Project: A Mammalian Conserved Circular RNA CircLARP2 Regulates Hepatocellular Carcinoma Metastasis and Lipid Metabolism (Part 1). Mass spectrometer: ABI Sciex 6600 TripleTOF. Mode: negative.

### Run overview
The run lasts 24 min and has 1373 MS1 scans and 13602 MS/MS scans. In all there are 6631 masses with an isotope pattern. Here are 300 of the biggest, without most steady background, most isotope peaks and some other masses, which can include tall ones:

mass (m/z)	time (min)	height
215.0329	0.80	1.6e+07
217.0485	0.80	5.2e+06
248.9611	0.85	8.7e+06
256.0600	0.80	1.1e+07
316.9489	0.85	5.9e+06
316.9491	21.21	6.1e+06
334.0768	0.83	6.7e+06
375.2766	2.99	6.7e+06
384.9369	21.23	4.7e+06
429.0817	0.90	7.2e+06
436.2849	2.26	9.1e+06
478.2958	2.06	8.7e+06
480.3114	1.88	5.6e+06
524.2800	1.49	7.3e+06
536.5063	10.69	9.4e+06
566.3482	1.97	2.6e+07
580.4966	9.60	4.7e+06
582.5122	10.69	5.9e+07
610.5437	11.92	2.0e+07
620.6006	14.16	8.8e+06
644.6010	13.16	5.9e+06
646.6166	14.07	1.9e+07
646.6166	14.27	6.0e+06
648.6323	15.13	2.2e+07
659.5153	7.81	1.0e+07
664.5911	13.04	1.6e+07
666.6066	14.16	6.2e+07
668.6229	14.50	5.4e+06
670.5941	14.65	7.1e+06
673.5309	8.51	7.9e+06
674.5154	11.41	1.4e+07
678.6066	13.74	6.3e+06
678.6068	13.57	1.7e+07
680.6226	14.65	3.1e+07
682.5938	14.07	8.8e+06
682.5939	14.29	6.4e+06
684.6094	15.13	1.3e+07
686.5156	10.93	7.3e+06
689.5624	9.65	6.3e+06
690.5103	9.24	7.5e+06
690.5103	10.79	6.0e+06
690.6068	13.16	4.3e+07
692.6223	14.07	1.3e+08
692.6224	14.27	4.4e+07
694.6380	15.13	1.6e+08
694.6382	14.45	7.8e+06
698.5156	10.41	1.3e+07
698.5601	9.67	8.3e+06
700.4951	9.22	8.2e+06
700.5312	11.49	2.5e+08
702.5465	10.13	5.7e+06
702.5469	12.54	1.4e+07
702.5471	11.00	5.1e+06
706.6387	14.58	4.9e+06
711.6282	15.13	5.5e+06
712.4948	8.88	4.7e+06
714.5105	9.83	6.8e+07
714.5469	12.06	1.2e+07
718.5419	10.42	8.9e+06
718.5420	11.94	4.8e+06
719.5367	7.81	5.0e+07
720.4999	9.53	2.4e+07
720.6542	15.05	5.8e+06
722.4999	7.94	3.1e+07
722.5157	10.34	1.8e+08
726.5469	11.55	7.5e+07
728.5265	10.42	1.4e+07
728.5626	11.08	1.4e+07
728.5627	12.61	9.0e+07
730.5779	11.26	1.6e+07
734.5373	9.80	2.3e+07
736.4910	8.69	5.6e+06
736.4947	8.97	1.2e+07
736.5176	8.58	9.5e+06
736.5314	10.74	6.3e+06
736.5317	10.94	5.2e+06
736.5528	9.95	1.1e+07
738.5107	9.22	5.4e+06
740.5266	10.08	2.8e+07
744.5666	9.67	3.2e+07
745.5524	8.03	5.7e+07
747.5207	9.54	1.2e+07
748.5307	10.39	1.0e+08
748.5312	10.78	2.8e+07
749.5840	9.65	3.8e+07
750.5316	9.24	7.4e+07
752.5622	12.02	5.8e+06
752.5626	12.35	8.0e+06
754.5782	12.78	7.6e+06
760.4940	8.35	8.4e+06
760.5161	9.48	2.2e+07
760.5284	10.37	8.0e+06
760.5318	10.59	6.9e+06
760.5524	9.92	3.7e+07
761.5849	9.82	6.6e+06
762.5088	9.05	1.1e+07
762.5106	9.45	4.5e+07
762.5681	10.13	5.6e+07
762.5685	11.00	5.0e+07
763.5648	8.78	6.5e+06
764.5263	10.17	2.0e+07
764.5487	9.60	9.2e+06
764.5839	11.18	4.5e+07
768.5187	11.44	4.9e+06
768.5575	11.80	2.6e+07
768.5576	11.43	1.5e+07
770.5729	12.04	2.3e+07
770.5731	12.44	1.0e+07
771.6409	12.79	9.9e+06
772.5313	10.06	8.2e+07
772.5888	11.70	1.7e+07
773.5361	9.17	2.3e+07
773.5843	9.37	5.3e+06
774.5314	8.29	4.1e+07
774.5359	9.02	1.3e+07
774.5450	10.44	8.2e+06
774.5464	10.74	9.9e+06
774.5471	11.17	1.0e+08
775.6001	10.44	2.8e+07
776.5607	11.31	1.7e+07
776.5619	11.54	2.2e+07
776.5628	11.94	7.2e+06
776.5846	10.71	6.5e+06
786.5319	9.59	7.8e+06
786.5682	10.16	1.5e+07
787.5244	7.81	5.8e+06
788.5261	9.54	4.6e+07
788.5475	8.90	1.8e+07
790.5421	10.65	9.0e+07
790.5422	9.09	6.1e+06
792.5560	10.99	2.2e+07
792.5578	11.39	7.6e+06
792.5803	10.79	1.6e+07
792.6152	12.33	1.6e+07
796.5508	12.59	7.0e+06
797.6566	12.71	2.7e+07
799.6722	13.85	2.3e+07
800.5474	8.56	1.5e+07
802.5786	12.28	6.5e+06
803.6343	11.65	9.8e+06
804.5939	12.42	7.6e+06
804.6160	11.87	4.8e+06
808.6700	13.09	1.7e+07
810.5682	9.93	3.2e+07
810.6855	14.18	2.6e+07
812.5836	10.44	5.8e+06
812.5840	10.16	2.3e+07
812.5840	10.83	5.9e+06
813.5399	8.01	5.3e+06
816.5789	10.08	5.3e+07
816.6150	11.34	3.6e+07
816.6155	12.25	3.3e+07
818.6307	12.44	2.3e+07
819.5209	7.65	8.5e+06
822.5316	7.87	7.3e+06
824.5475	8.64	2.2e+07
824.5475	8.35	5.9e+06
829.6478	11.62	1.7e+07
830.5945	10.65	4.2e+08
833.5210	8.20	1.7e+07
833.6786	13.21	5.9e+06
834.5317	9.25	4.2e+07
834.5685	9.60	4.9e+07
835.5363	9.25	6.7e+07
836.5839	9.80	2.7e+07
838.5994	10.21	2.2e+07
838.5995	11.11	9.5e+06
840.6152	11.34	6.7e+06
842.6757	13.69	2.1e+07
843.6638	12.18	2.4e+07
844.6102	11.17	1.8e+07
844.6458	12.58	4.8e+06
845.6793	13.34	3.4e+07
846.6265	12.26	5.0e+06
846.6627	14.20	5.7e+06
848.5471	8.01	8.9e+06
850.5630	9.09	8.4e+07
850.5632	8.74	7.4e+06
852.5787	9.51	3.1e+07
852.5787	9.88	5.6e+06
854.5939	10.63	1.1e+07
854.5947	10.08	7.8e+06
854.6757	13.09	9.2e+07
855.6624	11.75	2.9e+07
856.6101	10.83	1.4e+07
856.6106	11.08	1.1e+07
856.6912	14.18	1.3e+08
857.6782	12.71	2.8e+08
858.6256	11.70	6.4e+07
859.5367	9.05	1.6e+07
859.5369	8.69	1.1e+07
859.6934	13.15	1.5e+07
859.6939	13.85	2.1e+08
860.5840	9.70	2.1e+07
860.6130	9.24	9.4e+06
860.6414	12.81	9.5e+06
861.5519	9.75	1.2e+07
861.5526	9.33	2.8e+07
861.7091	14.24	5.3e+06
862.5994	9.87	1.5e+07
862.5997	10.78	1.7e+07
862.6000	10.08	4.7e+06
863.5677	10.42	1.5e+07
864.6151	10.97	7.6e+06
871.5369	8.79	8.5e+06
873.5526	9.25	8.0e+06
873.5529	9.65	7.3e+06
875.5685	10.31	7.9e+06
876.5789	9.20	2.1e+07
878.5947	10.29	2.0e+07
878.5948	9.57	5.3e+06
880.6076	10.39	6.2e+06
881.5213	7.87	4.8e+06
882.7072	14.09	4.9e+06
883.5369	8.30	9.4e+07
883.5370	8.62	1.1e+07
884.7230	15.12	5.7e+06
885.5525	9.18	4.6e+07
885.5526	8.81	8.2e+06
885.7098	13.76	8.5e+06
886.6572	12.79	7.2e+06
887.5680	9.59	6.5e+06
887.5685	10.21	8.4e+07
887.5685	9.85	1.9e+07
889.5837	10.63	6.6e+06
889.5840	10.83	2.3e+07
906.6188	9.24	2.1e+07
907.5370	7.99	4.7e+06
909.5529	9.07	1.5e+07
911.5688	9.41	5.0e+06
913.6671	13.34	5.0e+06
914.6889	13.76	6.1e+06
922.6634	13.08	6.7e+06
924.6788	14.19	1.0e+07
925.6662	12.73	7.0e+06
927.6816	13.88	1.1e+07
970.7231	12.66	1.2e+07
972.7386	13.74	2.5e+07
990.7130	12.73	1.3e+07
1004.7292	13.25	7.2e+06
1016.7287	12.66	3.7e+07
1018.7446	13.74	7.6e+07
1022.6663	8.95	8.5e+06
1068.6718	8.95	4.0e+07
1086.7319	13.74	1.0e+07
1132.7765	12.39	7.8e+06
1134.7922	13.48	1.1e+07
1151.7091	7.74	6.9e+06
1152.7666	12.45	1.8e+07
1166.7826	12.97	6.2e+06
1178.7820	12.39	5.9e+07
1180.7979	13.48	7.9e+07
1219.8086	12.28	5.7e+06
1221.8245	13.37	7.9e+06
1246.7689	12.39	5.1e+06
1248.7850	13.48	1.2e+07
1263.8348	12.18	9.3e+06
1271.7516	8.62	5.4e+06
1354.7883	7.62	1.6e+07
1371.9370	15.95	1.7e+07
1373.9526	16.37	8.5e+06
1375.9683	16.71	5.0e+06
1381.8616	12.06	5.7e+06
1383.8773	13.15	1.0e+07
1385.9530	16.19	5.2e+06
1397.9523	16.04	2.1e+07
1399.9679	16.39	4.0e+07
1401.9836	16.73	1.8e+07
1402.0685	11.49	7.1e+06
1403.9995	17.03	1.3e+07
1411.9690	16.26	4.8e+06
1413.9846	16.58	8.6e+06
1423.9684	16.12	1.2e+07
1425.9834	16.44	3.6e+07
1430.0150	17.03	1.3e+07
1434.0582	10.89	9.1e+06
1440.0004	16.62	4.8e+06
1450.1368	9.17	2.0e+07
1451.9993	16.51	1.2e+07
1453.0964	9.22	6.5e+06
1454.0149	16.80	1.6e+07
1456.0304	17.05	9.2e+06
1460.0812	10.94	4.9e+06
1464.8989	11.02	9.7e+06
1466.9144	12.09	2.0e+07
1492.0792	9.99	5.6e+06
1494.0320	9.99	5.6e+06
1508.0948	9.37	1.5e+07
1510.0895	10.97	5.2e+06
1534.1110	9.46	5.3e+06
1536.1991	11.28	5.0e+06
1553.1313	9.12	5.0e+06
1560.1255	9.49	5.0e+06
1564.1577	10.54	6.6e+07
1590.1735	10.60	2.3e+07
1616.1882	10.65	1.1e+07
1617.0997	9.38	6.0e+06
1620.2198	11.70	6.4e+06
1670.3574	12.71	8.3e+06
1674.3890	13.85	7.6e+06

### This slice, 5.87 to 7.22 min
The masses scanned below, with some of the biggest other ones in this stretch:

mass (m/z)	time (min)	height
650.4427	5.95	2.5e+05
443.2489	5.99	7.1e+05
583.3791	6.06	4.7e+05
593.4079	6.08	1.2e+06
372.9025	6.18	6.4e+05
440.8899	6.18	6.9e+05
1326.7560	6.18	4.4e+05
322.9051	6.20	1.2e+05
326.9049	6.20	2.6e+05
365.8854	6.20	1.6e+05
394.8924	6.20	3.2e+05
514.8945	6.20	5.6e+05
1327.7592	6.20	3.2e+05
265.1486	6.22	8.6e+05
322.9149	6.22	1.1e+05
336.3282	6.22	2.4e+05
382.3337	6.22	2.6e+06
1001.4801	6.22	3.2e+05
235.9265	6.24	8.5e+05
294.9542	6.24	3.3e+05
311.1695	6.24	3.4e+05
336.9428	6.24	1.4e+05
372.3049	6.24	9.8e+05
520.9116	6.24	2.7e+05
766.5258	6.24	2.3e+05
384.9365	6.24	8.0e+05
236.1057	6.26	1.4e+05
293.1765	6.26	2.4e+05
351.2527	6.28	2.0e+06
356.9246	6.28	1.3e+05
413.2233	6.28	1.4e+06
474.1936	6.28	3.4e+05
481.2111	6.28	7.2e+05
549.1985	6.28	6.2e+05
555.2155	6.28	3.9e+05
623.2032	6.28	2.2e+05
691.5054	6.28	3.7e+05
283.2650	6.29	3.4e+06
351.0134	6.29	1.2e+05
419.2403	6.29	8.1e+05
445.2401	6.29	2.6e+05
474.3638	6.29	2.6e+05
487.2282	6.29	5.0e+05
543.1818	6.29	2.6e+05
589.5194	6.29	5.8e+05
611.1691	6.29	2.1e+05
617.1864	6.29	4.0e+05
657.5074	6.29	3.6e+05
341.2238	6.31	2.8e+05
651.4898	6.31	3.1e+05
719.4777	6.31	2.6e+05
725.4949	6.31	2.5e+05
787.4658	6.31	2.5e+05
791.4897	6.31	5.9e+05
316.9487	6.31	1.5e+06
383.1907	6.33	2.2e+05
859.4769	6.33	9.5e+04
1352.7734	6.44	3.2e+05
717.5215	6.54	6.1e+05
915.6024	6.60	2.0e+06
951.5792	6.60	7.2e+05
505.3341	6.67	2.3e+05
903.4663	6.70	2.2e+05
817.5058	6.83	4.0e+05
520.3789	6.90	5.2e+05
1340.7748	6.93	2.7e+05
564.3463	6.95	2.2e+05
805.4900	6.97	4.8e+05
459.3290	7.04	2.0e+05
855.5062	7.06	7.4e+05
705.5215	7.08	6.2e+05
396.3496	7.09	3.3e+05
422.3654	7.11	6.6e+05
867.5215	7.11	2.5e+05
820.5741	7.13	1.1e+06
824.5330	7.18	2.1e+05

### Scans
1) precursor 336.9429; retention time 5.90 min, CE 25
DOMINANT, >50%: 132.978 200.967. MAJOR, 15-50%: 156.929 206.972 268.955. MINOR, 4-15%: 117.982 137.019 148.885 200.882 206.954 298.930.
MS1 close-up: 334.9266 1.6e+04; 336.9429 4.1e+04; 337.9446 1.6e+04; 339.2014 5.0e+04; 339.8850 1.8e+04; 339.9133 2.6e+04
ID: Reads as inorganic or metal-containing ion.

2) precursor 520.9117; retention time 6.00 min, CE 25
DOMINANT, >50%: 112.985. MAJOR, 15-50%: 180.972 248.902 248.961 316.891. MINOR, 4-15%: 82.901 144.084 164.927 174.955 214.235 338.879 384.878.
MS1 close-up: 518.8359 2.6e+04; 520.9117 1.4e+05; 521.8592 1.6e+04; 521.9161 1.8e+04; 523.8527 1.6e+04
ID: Reads as inorganic or metal-containing ion.

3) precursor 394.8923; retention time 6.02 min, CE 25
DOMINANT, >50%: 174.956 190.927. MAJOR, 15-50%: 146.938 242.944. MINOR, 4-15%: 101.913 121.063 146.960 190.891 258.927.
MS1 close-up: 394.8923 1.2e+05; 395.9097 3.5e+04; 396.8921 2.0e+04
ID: Reads as inorganic or metal-containing ion.

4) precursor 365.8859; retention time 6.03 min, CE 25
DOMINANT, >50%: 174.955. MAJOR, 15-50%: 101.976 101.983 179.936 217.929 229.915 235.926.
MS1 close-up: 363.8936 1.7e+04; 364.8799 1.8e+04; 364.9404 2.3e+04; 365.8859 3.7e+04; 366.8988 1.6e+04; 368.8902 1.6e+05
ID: Reads as inorganic or metal-containing ion.

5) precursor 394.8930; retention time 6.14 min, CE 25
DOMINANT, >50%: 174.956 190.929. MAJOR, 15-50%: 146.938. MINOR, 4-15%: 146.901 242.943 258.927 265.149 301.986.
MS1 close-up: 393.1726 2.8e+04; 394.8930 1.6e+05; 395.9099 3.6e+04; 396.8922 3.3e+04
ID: Reads as inorganic or metal-containing ion.

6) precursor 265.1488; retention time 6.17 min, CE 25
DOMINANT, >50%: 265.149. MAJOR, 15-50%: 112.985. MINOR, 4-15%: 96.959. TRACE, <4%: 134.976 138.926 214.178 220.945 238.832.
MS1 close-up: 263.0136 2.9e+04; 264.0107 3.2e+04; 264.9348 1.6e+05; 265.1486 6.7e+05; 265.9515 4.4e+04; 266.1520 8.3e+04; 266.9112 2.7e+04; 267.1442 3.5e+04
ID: Composition C12H25O4S-; not identified further.

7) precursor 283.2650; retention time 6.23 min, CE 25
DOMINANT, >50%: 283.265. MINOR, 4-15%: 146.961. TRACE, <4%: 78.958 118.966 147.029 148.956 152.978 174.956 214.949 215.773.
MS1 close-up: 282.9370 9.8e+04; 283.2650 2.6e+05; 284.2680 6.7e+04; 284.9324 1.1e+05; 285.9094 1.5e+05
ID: Tentative composition C18H35O2-.

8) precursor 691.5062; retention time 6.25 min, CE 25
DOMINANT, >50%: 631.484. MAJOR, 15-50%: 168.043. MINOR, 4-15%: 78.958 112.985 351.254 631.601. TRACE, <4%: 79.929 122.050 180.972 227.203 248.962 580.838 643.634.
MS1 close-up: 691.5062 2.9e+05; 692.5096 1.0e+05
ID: [M+HCOO]- of SM 30:1;O2, C35H71N2O6P (rule-based lipid annotation).
Peak formulas, by exact mass:
m/z 168.043 C4H11NO4P-
m/z 631.484 C34H68N2O6P- loss of C2H4O2

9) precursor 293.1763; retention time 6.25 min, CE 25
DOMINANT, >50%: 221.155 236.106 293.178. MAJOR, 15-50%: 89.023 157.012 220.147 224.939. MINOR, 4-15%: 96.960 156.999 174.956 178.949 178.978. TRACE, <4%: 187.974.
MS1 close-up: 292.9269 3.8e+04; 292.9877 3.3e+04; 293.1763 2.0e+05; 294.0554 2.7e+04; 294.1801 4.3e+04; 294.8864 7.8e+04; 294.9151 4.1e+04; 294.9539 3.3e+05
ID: Tentative formulas, best first: C17H25O4- 0.50. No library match.

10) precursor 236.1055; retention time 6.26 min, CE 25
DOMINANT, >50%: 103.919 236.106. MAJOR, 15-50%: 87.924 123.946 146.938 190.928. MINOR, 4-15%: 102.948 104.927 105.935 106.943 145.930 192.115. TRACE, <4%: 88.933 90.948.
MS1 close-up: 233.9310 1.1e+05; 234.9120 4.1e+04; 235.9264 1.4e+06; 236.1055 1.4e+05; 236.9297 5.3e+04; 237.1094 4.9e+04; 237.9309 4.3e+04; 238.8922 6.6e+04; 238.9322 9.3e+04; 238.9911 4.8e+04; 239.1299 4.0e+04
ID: Reads as inorganic or metal-containing ion. The spectrum may be mixed.

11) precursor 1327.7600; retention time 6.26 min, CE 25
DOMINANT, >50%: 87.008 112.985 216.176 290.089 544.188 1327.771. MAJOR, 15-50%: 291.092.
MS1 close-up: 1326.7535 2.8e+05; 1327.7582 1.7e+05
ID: C63H112N3O26-; most likely C63H113N3O26 as [M-H]-. No structure assigned. What was isolated is the M+1 isotope of that ion.

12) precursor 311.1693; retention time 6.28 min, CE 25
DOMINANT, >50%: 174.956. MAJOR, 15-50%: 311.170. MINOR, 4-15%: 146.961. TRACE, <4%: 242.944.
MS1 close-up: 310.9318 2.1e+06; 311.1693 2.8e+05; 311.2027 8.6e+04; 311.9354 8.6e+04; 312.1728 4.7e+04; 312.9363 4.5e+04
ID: Tentative composition C17H27O3S-. The call may need more than this one scan. Much of the strong signal is not assigned to this ion. The spectrum may be mixed.

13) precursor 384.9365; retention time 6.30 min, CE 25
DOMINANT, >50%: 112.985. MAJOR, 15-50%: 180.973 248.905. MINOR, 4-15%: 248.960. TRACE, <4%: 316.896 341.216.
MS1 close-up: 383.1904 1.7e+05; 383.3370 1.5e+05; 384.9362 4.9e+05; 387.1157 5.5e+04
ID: Reads as inorganic or metal-containing ion.

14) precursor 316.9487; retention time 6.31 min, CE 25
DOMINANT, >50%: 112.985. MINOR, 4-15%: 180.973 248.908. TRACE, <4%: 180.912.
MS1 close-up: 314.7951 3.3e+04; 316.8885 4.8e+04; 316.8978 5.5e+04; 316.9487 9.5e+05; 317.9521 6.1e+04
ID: Reads as inorganic or metal-containing ion.

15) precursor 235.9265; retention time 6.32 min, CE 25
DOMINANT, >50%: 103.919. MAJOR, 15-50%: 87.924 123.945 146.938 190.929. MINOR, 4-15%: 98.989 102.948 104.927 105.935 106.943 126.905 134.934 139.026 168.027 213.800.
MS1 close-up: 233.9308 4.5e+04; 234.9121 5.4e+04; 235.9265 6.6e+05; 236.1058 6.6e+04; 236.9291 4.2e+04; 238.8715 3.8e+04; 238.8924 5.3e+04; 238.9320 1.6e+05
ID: Reads as inorganic or metal-containing ion.

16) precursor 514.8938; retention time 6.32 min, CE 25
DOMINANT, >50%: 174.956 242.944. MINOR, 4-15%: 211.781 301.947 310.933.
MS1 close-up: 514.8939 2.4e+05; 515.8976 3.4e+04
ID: Reads as inorganic or metal-containing ion.

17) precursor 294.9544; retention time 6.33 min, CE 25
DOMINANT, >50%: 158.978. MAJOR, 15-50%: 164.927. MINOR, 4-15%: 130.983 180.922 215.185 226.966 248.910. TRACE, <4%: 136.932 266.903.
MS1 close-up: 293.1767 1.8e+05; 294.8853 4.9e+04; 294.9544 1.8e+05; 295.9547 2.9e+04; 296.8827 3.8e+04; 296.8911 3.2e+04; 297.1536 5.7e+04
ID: Reads as inorganic or metal-containing ion.

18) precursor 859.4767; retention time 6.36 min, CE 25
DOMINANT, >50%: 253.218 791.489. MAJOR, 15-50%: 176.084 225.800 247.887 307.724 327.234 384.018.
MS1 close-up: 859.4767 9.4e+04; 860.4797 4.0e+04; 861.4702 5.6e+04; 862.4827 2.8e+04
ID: Tentative composition C45H73NaO12P-. Another ion of the same compound would help confirm this.
Peak formulas, by exact mass:
m/z 176.084 C11H12O2-•
m/z 253.218 C16H29O2-
m/z 327.234 C22H31O2-
m/z 791.489 C44H72O10P- loss of CHNaO2

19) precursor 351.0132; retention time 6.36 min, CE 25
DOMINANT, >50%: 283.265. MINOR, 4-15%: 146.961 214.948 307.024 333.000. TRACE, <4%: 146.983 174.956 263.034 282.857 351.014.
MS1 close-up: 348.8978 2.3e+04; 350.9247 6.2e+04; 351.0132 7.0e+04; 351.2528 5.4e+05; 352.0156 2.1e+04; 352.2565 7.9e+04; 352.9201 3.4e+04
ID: Tentative composition C16H8NaO8-. Another ion of the same compound would help confirm this. Much of the strong signal is not assigned to this ion. The spectrum may be mixed.

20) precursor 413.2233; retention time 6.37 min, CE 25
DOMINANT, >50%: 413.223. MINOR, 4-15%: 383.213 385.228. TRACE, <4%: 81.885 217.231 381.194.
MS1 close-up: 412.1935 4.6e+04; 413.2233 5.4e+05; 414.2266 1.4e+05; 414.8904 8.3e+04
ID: Precursor loses CO to 385.228, CH2O to 383.213. No formula scored well. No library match.

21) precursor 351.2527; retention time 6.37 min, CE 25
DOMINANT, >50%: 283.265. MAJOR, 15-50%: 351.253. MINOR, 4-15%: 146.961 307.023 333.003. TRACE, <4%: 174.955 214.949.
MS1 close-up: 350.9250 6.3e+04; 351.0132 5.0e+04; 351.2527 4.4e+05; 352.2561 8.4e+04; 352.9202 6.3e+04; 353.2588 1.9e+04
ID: Appears at about the same time as scan 7, and together they fit one molecule, C18H36O2, as [M-H]- there and [M-H+HCOONa]- here. So this ion is probably C19H36NaO4-.
Peak formulas, by exact mass:
m/z 283.265 C18H35O2- loss of CHNaO2
m/z 351.253 C19H36NaO4- precursor

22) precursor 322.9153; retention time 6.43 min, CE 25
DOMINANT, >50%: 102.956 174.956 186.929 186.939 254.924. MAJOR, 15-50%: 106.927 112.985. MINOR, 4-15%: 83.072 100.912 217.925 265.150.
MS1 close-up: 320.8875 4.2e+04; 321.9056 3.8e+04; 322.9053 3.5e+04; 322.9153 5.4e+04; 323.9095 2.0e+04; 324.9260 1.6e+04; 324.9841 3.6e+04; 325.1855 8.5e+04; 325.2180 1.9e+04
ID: Reads as inorganic or metal-containing ion.

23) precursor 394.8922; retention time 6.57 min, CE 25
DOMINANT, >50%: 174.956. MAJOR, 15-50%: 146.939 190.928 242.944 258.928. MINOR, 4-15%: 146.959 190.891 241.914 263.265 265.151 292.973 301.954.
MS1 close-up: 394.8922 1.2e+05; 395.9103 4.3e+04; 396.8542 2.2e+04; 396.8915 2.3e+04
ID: Reads as inorganic or metal-containing ion.

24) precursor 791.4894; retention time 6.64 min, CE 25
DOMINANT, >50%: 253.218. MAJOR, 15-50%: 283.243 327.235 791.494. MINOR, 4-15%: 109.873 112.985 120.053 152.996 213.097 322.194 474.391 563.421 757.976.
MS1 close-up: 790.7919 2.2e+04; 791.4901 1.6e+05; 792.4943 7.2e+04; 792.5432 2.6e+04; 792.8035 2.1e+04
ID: Level 3: PG 16:1_22:6 | C44H73O10P | [M-H]-. Chain lengths come from the fragments; sn-positions and double-bond positions are open.
Peak formulas, by exact mass:
m/z 152.996 C3H6O5P-
m/z 253.218 C16H29O2-
m/z 283.243 C21H31-
m/z 791.494 C44H72O10P- precursor

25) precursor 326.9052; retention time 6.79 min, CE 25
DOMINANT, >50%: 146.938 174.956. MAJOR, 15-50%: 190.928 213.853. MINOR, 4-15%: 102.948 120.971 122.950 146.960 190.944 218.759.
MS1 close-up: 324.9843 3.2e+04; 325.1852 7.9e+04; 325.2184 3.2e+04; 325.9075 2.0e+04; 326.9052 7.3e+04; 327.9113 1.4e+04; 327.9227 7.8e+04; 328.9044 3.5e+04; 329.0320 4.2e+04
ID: Reads as inorganic or metal-containing ion.

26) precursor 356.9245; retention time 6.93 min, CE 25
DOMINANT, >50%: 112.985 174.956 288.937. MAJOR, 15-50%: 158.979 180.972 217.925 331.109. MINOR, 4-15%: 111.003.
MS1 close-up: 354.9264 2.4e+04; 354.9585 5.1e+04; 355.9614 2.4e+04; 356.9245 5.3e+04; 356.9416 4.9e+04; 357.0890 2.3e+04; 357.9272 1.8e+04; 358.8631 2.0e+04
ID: Reads as inorganic or metal-containing ion. The spectrum may be mixed.

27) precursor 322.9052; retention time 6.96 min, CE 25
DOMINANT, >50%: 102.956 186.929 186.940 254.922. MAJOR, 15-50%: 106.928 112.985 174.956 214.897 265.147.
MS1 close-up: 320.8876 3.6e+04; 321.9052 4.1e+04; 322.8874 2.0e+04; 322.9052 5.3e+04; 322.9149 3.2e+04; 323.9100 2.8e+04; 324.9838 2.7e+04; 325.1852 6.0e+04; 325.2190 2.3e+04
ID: Reads as inorganic or metal-containing ion.

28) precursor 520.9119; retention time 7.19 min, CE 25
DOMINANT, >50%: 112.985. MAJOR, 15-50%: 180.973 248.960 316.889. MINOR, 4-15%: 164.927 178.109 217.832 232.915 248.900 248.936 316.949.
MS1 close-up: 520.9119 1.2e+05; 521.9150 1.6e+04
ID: Reads as inorganic or metal-containing ion.

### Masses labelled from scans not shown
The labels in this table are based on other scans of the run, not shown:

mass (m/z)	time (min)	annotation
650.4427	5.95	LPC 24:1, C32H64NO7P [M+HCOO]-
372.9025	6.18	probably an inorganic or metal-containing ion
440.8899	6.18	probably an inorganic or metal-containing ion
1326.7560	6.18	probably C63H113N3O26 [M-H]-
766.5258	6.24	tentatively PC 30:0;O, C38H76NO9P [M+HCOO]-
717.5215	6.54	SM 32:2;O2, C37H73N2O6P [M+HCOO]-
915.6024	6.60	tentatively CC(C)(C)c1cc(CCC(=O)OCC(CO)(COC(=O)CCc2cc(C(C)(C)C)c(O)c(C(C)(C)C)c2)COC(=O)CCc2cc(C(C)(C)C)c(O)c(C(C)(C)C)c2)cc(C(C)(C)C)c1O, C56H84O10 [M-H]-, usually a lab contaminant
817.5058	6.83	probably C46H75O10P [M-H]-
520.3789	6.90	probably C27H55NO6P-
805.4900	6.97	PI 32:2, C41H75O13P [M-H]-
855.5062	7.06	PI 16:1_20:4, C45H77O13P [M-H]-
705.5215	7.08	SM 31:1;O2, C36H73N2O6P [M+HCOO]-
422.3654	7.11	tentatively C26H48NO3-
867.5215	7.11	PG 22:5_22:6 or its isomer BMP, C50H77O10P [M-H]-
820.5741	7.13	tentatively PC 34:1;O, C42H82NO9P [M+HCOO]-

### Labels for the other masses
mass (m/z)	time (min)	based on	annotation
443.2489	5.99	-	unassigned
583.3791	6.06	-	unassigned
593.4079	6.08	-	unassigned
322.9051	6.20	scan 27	probably an inorganic or metal-containing ion
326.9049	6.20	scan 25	probably an inorganic or metal-containing ion
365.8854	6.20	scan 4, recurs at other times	probably an inorganic or metal-containing ion (perhaps background, or a peak's tail)
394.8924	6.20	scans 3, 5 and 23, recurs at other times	probably an inorganic or metal-containing ion (perhaps background, or a peak's tail)
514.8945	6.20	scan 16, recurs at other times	probably an inorganic or metal-containing ion (perhaps background, or a peak's tail)
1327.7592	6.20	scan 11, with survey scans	probably an isotope peak of 1326.7560
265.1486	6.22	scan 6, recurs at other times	probably C12H25O4S- (perhaps background, or a peak's tail)
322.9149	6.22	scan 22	probably an inorganic or metal-containing ion
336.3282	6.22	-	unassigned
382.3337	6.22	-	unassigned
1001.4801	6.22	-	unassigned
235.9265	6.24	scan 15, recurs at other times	probably an inorganic or metal-containing ion (perhaps background, or a peak's tail)
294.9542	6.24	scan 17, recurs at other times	probably an inorganic or metal-containing ion (perhaps background, or a peak's tail)
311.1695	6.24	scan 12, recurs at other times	tentatively C17H27O3S- (the spectrum may be mixed) (perhaps background, or a peak's tail)
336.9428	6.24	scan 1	probably an inorganic or metal-containing ion
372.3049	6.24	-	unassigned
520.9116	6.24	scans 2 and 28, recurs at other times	probably an inorganic or metal-containing ion (perhaps background, or a peak's tail)
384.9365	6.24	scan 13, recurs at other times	probably an inorganic or metal-containing ion (perhaps background, or a peak's tail)
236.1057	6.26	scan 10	probably an inorganic or metal-containing ion
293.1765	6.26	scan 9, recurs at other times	unassigned (perhaps background, or a peak's tail)
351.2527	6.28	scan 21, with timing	probably [M-H+HCOONa]- of the molecule that gives 283.2650 (tentatively C18H36O2)
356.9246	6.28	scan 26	probably an inorganic or metal-containing ion
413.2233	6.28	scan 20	unassigned
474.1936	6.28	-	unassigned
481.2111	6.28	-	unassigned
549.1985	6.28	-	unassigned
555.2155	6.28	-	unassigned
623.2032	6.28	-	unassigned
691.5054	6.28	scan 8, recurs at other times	SM 30:1;O2, C35H71N2O6P [M+HCOO]- (perhaps background, or a peak's tail)
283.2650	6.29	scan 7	tentatively C18H35O2-, which with 351.2527 and 589.5194 fits [M-H]- of C18H36O2
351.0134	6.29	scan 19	tentatively C16H8NaO8- (the spectrum may be mixed)
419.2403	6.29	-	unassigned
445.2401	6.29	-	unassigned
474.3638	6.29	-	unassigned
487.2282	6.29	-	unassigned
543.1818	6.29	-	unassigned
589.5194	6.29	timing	probably [2M+Na-2H]- of the molecule that gives 283.2650 (tentatively C18H36O2)
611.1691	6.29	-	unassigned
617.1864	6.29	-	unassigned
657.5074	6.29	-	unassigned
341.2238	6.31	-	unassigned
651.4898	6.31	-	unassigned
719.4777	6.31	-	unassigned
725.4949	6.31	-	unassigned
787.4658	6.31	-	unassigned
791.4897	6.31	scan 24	PG 16:1_22:6 or its isomer BMP, C44H73O10P [M-H]-
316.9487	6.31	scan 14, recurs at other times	probably an inorganic or metal-containing ion (perhaps background, or a peak's tail)
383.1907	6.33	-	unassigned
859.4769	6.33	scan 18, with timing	probably [M-H+HCOONa]- of the molecule that gives 791.4897 (PG 16:1_22:6 or its isomer BMP)
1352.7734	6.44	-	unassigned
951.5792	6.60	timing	probably [M+Cl]- of the molecule that gives 915.6024 (C56H84O10), usually a lab contaminant
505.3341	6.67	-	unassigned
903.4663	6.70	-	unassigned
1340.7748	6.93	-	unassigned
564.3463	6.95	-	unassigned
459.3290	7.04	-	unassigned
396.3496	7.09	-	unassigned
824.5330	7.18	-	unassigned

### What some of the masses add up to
- At 6.29 min, 3 masses probably come from one molecule, C18H36O2: 283.2650 [M-H]-, 351.2527 [M-H+HCOONa]- and 589.5194 [2M+Na-2H]-.
- At 6.31 min, 2 masses probably come from one molecule, PG 16:1_22:6 or its isomer BMP (C44H73O10P): 791.4897 [M-H]- and 859.4769 [M-H+HCOONa]-.
- At 6.60 min, 2 masses probably come from one molecule, tentatively CC(C)(C)c1cc(CCC(=O)OCC(CO)(COC(=O)CCc2cc(C(C)(C)C)c(O)c(C(C)(C)C)c2)COC(=O)CCc2cc(C(C)(C)C)c(O)c(C(C)(C)C)c2)cc(C(C)(C)C)c1O (C56H84O10), usually a lab contaminant: 915.6024 [M-H]- and 951.5792 [M+Cl]-.